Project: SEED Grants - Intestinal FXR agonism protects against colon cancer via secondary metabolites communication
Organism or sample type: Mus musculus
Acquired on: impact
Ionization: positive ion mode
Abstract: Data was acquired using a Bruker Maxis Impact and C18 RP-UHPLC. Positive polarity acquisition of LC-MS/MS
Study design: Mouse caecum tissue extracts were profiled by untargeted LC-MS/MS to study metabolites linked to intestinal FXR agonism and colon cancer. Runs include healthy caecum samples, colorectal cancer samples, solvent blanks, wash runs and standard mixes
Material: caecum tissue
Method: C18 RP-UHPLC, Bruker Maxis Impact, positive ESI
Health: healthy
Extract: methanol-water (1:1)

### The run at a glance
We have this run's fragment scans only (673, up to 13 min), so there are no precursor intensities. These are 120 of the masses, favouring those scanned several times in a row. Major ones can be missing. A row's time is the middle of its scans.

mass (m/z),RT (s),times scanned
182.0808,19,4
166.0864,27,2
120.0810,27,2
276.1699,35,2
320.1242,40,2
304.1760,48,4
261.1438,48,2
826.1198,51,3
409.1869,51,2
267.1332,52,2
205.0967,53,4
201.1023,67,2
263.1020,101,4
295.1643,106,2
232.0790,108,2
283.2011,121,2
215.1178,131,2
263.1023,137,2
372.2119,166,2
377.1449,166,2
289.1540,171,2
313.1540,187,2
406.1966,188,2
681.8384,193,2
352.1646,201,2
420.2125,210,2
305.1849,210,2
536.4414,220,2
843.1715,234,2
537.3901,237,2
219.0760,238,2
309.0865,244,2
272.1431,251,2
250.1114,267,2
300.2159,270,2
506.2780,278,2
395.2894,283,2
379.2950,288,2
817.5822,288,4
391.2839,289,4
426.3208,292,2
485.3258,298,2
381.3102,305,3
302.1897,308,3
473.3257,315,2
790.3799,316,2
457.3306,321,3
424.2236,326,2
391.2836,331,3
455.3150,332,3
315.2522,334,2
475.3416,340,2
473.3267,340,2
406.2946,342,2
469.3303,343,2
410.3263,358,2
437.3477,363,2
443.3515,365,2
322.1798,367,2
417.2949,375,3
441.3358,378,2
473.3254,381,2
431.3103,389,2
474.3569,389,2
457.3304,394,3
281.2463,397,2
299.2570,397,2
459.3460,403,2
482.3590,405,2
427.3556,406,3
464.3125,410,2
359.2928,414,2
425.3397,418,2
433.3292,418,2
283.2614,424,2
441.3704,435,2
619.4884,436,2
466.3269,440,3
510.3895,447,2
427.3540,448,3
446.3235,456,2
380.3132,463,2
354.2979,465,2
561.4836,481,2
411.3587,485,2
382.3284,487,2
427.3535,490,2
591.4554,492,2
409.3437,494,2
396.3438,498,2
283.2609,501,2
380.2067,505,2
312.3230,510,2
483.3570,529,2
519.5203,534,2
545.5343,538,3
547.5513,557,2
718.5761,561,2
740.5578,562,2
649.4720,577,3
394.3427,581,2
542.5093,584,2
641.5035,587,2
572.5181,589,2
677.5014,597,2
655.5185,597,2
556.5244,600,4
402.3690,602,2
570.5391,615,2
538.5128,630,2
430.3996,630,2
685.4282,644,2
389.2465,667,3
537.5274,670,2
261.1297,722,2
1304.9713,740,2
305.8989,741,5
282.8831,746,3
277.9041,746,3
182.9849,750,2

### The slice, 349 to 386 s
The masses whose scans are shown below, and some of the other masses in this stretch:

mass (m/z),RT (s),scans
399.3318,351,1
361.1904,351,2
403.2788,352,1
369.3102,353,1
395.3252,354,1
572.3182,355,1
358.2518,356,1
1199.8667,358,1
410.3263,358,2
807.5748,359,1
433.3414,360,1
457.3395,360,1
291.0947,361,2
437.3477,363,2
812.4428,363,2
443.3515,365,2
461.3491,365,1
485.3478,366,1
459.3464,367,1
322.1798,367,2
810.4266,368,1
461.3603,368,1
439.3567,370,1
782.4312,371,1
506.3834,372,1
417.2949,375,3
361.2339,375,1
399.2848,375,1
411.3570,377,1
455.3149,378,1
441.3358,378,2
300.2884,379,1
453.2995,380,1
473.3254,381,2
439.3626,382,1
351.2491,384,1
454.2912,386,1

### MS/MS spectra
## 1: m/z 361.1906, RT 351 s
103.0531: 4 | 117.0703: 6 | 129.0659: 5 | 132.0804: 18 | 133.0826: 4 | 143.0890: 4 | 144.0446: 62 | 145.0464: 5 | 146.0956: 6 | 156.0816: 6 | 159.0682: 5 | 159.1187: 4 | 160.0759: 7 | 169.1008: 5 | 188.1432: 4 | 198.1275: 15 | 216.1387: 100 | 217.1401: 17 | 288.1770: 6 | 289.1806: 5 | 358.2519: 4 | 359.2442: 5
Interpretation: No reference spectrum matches. No formula scored well. Low-mass fragments fit 156.0816 C11H10N+, 132.0804 C9H10N+, 117.0703 C9H9+.

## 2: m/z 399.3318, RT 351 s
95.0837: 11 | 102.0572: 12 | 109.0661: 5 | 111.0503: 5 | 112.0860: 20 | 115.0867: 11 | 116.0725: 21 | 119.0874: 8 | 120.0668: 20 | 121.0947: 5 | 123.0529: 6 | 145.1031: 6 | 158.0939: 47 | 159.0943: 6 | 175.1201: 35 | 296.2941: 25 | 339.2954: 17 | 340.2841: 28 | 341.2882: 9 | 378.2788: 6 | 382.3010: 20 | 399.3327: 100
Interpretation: Ion C21H43N4O3+, likely [M+H]+ of C21H42N4O3; structure open. Likely class: Carboxylic acids and derivatives.
Assigned peaks: 399.3327: C21H43N4O3+ precursor; 340.2841: C20H38NO3+ loss of CH5N3; 296.2941: C19H38NO+; 115.0867: C5H11N2O+; 112.0860: C5H10N3+

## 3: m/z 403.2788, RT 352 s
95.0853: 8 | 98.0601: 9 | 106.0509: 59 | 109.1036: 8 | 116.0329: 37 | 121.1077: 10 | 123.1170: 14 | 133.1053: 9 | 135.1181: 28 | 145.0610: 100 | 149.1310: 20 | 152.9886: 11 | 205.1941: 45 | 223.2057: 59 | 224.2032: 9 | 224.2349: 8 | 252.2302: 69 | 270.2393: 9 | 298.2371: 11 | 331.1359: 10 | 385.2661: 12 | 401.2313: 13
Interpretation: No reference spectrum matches. Formula candidates: C20H39N2O6+ 0.60. Top candidate: [M+H]+ of C20H38N2O6. Assuming C20H39N2O6+: fragments: 385.2661 C20H37N2O5+, 298.2371 C17H32NO3+, 252.2302 C16H30NO+, 223.2057 C15H27O+, 205.1941 C15H25+, 149.1310 C11H17+, 145.0610 C5H9N2O3+, 123.1170 C9H15+, 116.0329 C4H6NO3+, 106.0509 C3H8NO3+, 98.0601 C5H8NO+, 95.0853 C7H11+.

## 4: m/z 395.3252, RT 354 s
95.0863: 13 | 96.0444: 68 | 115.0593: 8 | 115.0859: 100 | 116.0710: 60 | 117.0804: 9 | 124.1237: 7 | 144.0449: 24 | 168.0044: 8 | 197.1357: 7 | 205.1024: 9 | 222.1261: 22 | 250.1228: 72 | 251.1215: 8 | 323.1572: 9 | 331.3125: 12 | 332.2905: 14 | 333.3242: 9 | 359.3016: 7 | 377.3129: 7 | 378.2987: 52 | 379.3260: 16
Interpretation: Probably FA 18:2 amide of ornithine, C23H42N2O3, as [M+H]+.
Assigned peaks: 378.2987: C23H40NO3+ loss of NH3; 377.3129: C23H41N2O2+ loss of H2O; 333.3242: C22H41N2+ loss of CH2O3; 331.3125: C22H39N2+ loss of CH2O2 + H2O; 144.0449: C9H6NO+; 116.0710: C5H10NO2+; 115.0859: C5H11N2O+; 96.0444: C5H6NO+; 95.0863: C7H11+

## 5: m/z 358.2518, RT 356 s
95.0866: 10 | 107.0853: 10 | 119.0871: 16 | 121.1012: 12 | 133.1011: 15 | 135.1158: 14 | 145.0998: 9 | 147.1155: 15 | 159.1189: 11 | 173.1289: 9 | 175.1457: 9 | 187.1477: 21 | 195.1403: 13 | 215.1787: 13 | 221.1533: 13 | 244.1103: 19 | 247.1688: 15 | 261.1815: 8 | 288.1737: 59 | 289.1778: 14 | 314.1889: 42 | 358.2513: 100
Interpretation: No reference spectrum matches. No formula scored well. Low-mass fragments fit 133.1011 C10H13+, 121.1012 C9H13+, 107.0853 C8H11+, 95.0866 C7H11+.

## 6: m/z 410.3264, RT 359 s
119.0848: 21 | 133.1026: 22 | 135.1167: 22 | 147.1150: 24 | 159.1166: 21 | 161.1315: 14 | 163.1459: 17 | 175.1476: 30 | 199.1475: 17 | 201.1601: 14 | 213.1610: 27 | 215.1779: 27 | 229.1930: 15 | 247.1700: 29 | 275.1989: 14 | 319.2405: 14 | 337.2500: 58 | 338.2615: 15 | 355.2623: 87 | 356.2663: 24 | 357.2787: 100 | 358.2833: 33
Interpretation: [M+NH4]+ of C24H40O4; probably Deoxycholic acid, CC(CCC(=O)O)C1CCC2C3CCC4CC(O)CCC4(C)C3CC(O)C12C or a near isomer. Much of the strong signal is not assigned to this ion.

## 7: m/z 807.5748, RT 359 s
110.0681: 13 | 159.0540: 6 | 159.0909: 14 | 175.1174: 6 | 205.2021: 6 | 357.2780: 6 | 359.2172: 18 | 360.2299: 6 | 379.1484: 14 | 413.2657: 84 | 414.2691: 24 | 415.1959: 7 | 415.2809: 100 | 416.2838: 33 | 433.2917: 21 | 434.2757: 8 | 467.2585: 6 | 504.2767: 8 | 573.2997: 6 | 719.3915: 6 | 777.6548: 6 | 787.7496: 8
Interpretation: Appears at about the same time as scan 6, and the two masses fit one molecule, C24H40O4, as [M+NH4]+ there and [2M+Na]+ here. That would make the ion C48H80NaO8+.
Assigned peaks: 467.2585: C23H40NaO8+; 359.2172: C20H32NaO4+

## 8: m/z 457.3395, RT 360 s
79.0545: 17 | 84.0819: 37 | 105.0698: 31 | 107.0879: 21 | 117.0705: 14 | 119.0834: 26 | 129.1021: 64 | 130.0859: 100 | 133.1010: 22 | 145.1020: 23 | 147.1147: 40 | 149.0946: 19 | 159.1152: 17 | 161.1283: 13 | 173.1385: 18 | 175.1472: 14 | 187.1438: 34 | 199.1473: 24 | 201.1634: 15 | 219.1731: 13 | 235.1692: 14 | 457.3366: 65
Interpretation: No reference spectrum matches. No formula scored well. Low-mass fragments fit 145.1020 C11H13+, 133.1010 C10H13+, 117.0705 C9H9+, 105.0698 C8H9+, 84.0819 C5H10N+, 79.0545 C6H7+. Commonly read as 84.0819 (lysine or pipecolate immonium), though other structures fit.

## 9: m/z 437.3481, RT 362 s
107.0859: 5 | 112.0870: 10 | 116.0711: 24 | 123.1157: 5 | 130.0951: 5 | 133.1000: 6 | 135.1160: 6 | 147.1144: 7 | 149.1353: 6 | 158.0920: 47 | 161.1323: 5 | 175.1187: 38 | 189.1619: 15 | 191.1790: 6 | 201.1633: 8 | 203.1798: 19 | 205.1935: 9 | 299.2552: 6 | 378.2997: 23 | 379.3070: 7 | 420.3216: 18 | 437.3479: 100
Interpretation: Probably FA 18:2 amide of arginine, C24H44N4O3, as [M+H]+.
Assigned peaks: 437.3479: C24H45N4O3+ precursor; 420.3216: C24H42N3O3+ loss of NH3; 379.3070: C21H39N4O2+ loss of C3H6O; 378.2997: C23H40NO3+ loss of CH5N3; 299.2552: C18H35O3+; 205.1935: C15H25+; 203.1798: C15H23+; 201.1633: C15H21+; 191.1790: C14H23+; 189.1619: C14H21+; 175.1187: C6H15N4O2+; 161.1323: C12H17+; 158.0920: C6H12N3O2+; 135.1160: C10H15+; 133.1000: C10H13+; 123.1157: C9H15+; 116.0711: C5H10NO2+; 112.0870: C5H10N3+; 107.0859: C8H11+

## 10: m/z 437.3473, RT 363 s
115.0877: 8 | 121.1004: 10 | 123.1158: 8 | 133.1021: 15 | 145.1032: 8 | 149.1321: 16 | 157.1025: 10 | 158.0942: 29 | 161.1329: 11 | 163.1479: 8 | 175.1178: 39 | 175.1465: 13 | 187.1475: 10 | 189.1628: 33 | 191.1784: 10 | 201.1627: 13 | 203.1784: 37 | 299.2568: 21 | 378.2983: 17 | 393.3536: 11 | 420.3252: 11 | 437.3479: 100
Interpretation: Probably FA 18:2 amide of arginine, C24H44N4O3, as [M+H]+.
Assigned peaks: 437.3479: C24H45N4O3+ precursor; 378.2983: C23H40NO3+ loss of CH5N3; 299.2568: C18H35O3+; 203.1784: C15H23+; 201.1627: C15H21+; 191.1784: C14H23+; 189.1628: C14H21+; 187.1475: C14H19+; 175.1465: C13H19+; 175.1178: C6H15N4O2+; 163.1479: C12H19+; 161.1329: C12H17+; 149.1321: C11H17+; 133.1021: C10H13+; 123.1158: C9H15+; 121.1004: C9H13+; 115.0877: C5H11N2O+

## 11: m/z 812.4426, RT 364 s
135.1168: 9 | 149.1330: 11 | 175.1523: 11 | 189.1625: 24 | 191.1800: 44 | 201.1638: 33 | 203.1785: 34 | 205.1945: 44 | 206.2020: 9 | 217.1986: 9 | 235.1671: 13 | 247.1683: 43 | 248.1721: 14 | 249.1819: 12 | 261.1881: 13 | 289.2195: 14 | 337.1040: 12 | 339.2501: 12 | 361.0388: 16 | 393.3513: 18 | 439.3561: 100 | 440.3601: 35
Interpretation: Ion C41H66NO15+, likely [M+NH4]+ of C41H62O15; structure open. Likely class: Prenol lipids.
Chance of each structure for C41H62O15 [M+NH4]+: 48% Betavulgaroside IV, CC1(C)CCC2(C(=O)O)CCC3(C)C(=CCC4C5(C)CCC(OC6OC(C(=O)O)C(O)C(OC(OCC(=O)O)C(O)C(=O)O)C6O)C(C)(C)C5CCC43C)C2C1; 9% CC1C(OC2OC(C(=O)O)C(O)C(O)C2OC2OC(C(=O)O)C(O)C(O)C2O)CCC2(C)C1CCC1(C)C2CC=C2C3CC(C)(C(=O)O)CCC3(C)CCC21C; 43% not listed
Assigned peaks: 439.3561: C30H47O2+; 393.3513: C29H45+; 361.0388: C13H13O12+; 339.2501: C20H35O4+; 337.1040: C20H17O5+; 247.1683: C16H23O2+; 235.1671: C15H23O2+; 205.1945: C15H25+; 203.1785: C15H23+; 201.1638: C15H21+; 191.1800: C14H23+; 189.1625: C14H21+; 149.1330: C11H17+; 135.1168: C10H15+

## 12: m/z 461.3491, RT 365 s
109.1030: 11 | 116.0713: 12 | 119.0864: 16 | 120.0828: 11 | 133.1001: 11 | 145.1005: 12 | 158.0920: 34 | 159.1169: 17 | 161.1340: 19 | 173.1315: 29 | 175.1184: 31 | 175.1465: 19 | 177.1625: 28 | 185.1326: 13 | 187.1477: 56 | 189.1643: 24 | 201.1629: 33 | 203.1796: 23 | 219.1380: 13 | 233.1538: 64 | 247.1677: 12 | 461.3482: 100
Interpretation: A weak lead: FA 20:4 amide of arginine, C26H44N4O3, [M+H]+. A better scan would help confirm this.
Assigned peaks: 461.3482: C26H45N4O3+ precursor; 247.1677: C16H23O2+; 233.1538: C15H21O2+; 219.1380: C14H19O2+; 203.1796: C15H23+; 201.1629: C15H21+; 189.1643: C14H21+; 187.1477: C14H19+; 185.1326: C14H17+; 177.1625: C13H21+; 175.1465: C13H19+; 175.1184: C6H15N4O2+; 173.1315: C13H17+; 159.1169: C12H15+; 158.0920: C6H12N3O2+; 145.1005: C11H13+; 133.1001: C10H13+; 119.0864: C9H11+; 116.0713: C5H10NO2+

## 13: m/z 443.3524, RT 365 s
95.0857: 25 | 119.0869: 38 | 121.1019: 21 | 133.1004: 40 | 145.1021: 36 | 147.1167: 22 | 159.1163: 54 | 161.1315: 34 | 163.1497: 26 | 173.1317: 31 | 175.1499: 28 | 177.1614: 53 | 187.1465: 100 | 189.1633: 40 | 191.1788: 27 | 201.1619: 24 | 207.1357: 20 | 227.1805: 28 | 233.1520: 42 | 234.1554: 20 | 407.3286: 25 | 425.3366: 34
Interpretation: Ion C29H47O3+, likely [M+H]+ of C29H46O3; structure open.
Assigned peaks: 407.3286: C29H43O+ loss of 2 H2O; 233.1520: C15H21O2+; 227.1805: C17H23+; 201.1619: C15H21+; 191.1788: C14H23+; 189.1633: C14H21+; 187.1465: C14H19+; 173.1317: C13H17+; 161.1315: C12H17+; 159.1163: C12H15+; 147.1167: C11H15+; 145.1021: C11H13+; 133.1004: C10H13+; 121.1019: C9H13+; 95.0857: C7H11+

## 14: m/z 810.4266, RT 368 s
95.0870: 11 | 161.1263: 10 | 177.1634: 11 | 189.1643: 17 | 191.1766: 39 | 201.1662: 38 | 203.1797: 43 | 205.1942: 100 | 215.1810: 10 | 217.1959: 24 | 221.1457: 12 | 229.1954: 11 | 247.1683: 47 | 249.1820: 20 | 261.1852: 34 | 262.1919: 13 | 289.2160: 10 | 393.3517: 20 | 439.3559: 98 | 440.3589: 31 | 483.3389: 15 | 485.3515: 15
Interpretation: Ion formula probably C41H64NO15+.
Chance of each structure for C41H60O15 [M+NH4]+: 19% Betavulgaroside II, CC1(C)CCC2(C(=O)O)CCC3(C)C(=CCC4C5(C)CCC(OC6OC(C(=O)O)C7OC(O)(C(=O)O)C(OCC(=O)O)OC7C6O)C(C)(C)C5CCC43C)C2C1; 3% CC1(C)CCC2(C(=O)OC3OC(C(=O)O)C(O)C(O)C3O)CCC3(C)C(=CCC4C5(C)CCC(OC6OC(C(=O)O)C(=O)OC6O)C(C)(C)C5CCC43C)C2C1 (in silico); 78% not listed
Assigned peaks: 439.3559: C30H47O2+; 393.3517: C29H45+; 289.2160: C19H29O2+; 261.1852: C17H25O2+; 247.1683: C16H23O2+; 229.1954: C17H25+; 217.1959: C16H25+; 205.1942: C15H25+; 203.1797: C15H23+; 189.1643: C14H21+; 177.1634: C13H21+

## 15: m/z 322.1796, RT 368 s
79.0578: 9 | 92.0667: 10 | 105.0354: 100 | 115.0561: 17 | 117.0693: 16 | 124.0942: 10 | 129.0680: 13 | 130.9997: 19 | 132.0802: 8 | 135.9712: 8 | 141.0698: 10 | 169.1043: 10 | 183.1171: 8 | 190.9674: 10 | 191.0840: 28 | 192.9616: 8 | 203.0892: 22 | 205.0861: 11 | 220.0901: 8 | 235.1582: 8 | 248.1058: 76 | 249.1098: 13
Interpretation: Ion formula probably C21H24NO2+. Much of the strong signal is not assigned to this ion.

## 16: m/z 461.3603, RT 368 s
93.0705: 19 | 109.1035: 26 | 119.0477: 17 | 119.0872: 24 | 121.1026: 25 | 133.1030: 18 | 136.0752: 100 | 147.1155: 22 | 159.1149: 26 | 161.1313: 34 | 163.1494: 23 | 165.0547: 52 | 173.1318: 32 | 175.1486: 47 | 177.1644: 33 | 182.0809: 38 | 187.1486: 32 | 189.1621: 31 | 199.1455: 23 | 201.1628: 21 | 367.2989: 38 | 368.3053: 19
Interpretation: Ion formula probably C29H49O4+.
Assigned peaks: 367.2989: C26H39O+; 201.1628: C15H21+; 189.1621: C14H21+; 187.1486: C14H19+; 177.1644: C13H21+; 175.1486: C13H19+; 173.1318: C13H17+; 165.0547: C9H9O3+; 161.1313: C12H17+; 147.1155: C11H15+; 119.0477: C8H7O+; 93.0705: C7H9+

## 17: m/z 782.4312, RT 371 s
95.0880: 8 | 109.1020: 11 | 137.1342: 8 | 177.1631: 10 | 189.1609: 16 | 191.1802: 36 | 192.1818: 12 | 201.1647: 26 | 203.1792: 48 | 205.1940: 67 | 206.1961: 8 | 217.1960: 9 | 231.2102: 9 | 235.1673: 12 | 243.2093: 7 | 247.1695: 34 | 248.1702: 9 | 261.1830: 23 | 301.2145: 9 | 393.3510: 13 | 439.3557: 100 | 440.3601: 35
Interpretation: Ion C40H64NO14+, likely [M+NH4]+ of C40H60O14; structure open. Likely class: Prenol lipids.
Chance of each structure for C40H60O14 [M+NH4]+: 14% Spinacoside D, CC1(C)CCC2(C(=O)O)CCC3(C)C(=CCC4C5(C)CCC(OC6OC(C(=O)O)C(O)C(OC(OCC(=O)O)C(=O)O)C6O)C(C)(C)C5CCC43C)C2C1; 7% CC1(C)CCC2(C(=O)OC3OC(C(=O)O)C(O)C(O)C3O)CCC3(C)C(=CCC4C5(C)CCC(OC(OCC(=O)O)C(=O)O)C(C)(C)C5CCC43C)C2C1 (in silico); 79% not listed
Assigned peaks: 439.3557: C30H47O2+; 393.3510: C29H45+; 301.2145: C20H29O2+; 261.1830: C17H25O2+; 247.1695: C16H23O2+; 243.2093: C18H27+; 235.1673: C15H23O2+; 231.2102: C17H27+; 217.1960: C16H25+; 205.1940: C15H25+; 203.1792: C15H23+; 201.1647: C15H21+; 191.1802: C14H23+; 177.1631: C13H21+; 109.1020: C8H13+

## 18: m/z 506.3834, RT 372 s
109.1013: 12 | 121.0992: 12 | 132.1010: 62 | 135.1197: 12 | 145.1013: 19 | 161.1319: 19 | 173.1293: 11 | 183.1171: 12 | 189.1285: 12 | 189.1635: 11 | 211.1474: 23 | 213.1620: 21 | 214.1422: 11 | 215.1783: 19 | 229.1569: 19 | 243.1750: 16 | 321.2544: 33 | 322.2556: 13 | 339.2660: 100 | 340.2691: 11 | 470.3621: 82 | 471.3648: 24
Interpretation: Composition C30H52NO5+; not identified further. Likely class: Steroids and steroid derivatives.
Assigned peaks: 470.3621: C30H48NO3+ loss of 2 H2O; 243.1750: C17H23O+; 229.1569: C16H21O+; 215.1783: C16H23+; 214.1422: C11H20NO3+; 213.1620: C16H21+; 211.1474: C16H19+; 189.1635: C14H21+; 189.1285: C13H17O+; 183.1171: C14H15+; 161.1319: C12H17+; 145.1013: C11H13+; 132.1010: C6H14NO2+; 109.1013: C8H13+

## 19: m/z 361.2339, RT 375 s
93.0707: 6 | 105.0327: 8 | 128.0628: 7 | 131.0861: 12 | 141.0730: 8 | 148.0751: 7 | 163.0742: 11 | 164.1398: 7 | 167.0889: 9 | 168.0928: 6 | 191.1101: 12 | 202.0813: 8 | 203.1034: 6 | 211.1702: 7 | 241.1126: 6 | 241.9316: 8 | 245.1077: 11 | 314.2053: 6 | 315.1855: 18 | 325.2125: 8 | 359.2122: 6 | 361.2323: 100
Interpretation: Ion formula probably C20H34NaO4+.

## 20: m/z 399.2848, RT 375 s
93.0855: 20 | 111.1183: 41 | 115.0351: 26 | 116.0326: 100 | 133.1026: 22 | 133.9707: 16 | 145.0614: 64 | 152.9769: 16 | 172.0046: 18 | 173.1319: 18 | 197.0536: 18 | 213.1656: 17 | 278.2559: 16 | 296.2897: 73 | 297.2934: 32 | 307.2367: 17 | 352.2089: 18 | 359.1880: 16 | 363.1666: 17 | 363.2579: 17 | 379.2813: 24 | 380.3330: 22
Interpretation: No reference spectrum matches. No formula scored well. Precursor loses HF to 379.2813. Low-mass fragments fit 116.0326 C4H6NO3+.

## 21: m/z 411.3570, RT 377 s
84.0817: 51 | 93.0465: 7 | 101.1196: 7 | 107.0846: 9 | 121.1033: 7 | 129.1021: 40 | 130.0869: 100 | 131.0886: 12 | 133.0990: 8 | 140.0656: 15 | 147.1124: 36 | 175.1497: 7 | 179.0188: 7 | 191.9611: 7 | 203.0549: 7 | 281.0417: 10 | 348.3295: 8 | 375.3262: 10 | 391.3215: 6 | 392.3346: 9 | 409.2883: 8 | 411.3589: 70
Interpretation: A weak lead: FA 18:1 amide of lysine, C24H46N2O3, [M+H]+.
Assigned peaks: 411.3589: C24H47N2O3+ precursor; 147.1124: C6H15N2O2+; 130.0869: C6H12NO2+; 129.1021: C6H13N2O+; 107.0846: C8H11+; 84.0817: C5H10N+

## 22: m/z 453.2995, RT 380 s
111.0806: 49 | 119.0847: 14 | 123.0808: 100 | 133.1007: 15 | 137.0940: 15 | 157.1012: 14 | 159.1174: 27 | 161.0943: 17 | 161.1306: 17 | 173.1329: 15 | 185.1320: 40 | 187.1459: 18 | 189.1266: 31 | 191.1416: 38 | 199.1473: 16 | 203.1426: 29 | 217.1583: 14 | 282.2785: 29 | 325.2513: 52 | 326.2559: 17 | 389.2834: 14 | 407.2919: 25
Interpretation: Ion C29H41O4+, likely [M+H]+ of C29H40O4; structure open.
Assigned peaks: 407.2919: C28H39O2+ loss of CH2O2; 389.2834: C28H37O+ loss of CH2O2 + H2O; 325.2513: C23H33O+; 217.1583: C15H21O+; 203.1426: C14H19O+; 199.1473: C15H19+; 191.1416: C13H19O+; 189.1266: C13H17O+; 185.1320: C14H17+; 173.1329: C13H17+; 159.1174: C12H15+; 157.1012: C12H13+; 133.1007: C10H13+; 123.0808: C8H11O+; 119.0847: C9H11+; 111.0806: C7H11O+

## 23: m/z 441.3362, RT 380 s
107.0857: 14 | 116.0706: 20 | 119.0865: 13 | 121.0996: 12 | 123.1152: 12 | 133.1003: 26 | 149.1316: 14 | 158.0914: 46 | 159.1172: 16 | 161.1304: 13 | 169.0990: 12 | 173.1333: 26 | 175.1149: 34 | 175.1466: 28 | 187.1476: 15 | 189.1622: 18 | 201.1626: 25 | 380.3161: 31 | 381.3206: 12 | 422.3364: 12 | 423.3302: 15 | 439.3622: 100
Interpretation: Composition C29H45O3+; not identified further. Much of the strong signal is not assigned to this ion.

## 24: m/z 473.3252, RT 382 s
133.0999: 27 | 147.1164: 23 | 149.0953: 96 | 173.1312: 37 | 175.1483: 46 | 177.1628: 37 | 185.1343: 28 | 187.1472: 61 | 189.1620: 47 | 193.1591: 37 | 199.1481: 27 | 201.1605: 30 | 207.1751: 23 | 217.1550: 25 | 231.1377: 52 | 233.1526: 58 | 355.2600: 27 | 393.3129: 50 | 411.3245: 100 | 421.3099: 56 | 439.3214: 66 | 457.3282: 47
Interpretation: Ion formula probably C29H45O5+.
Assigned peaks: 411.3245: C28H43O2+ loss of CH2O3; 393.3129: C28H41O+ loss of CH4O4; 355.2600: C24H35O2+; 233.1526: C15H21O2+; 231.1377: C15H19O2+; 207.1751: C14H23O+; 199.1481: C15H19+; 193.1591: C13H21O+; 189.1620: C14H21+; 187.1472: C14H19+; 177.1628: C13H21+; 175.1483: C13H19+; 173.1312: C13H17+; 149.0953: C10H13O+; 147.1164: C11H15+; 133.0999: C10H13+

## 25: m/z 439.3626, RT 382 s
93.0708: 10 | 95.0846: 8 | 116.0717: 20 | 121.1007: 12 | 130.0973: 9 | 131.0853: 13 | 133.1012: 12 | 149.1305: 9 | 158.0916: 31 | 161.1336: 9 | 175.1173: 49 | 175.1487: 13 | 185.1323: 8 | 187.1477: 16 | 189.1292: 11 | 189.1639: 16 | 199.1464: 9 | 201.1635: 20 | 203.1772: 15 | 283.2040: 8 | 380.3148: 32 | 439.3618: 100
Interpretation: A weak lead: FA 18:1 amide of arginine, C24H46N4O3, [M+H]+.
Assigned peaks: 439.3618: C24H47N4O3+ precursor; 380.3148: C23H42NO3+ loss of CH5N3; 201.1635: C15H21+; 199.1464: C15H19+; 189.1639: C14H21+; 187.1477: C14H19+; 185.1323: C14H17+; 175.1487: C13H19+; 175.1173: C6H15N4O2+; 161.1336: C12H17+; 158.0916: C6H12N3O2+; 133.1012: C10H13+; 131.0853: C10H11+; 130.0973: C5H12N3O+; 121.1007: C9H13+; 116.0717: C5H10NO2+; 95.0846: C7H11+; 93.0708: C7H9+

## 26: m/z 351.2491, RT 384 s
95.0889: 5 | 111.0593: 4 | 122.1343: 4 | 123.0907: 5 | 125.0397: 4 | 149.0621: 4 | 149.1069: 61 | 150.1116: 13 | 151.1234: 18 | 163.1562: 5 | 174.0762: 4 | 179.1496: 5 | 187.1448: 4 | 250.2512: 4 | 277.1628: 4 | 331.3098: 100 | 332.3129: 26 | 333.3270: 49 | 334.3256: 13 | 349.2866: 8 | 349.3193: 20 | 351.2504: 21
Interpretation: Composition C19H36NaO4+; not identified further. Another ion of the same compound would help confirm this. Much of the strong signal is not assigned to this ion.

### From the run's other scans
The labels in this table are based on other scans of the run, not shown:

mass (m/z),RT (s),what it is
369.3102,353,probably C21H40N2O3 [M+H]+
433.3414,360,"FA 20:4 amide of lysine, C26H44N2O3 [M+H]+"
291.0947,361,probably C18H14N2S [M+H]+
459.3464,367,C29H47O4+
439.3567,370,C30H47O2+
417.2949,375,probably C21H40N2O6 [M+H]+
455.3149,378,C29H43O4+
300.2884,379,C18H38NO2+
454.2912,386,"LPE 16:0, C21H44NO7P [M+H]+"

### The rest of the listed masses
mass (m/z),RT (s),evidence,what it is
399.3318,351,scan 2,probably C21H42N4O3 [M+H]+
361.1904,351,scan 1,unknown
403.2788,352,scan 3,unknown
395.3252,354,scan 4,"likely FA 18:2 amide of ornithine, C23H42N2O3 [M+H]+"
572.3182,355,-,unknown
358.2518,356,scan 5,unknown
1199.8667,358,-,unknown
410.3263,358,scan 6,"likely Deoxycholic acid or an isomer, C24H40O4 [M+NH4]+ (the spectrum may be mixed)"
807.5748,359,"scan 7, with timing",probably [2M+Na]+ of the molecule that gives 410.3263 (likely Deoxycholic acid or an isomer)
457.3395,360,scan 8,unknown
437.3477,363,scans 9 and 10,"likely FA 18:2 amide of arginine, C24H44N4O3 [M+H]+"
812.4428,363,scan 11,probably C41H62O15 [M+NH4]+
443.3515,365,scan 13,probably C29H46O3 [M+H]+
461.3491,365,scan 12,"tentatively FA 20:4 amide of arginine, C26H44N4O3 [M+H]+"
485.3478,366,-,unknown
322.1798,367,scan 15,tentatively C21H24NO2+ (the spectrum may be mixed)
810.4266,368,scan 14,tentatively C41H64NO15+
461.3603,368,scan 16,tentatively C29H49O4+
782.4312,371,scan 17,probably C40H60O14 [M+NH4]+
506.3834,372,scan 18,C30H52NO5+
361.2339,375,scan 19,tentatively C20H34NaO4+
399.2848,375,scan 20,unknown
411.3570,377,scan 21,"tentatively FA 18:1 amide of lysine, C24H46N2O3 [M+H]+"
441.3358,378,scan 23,probably C29H45O3+ (the spectrum may be mixed)
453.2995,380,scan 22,probably C29H40O4 [M+H]+
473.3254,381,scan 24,tentatively C29H45O5+
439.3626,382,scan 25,"tentatively FA 18:1 amide of arginine, C24H46N4O3 [M+H]+"
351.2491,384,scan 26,probably C19H36NaO4+ (the spectrum may be mixed)

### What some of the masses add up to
- At 358 s, 2 masses probably come from one molecule, likely Deoxycholic acid or an isomer (C24H40O4): 410.3263 [M+NH4]+ and 807.5748 [2M+Na]+.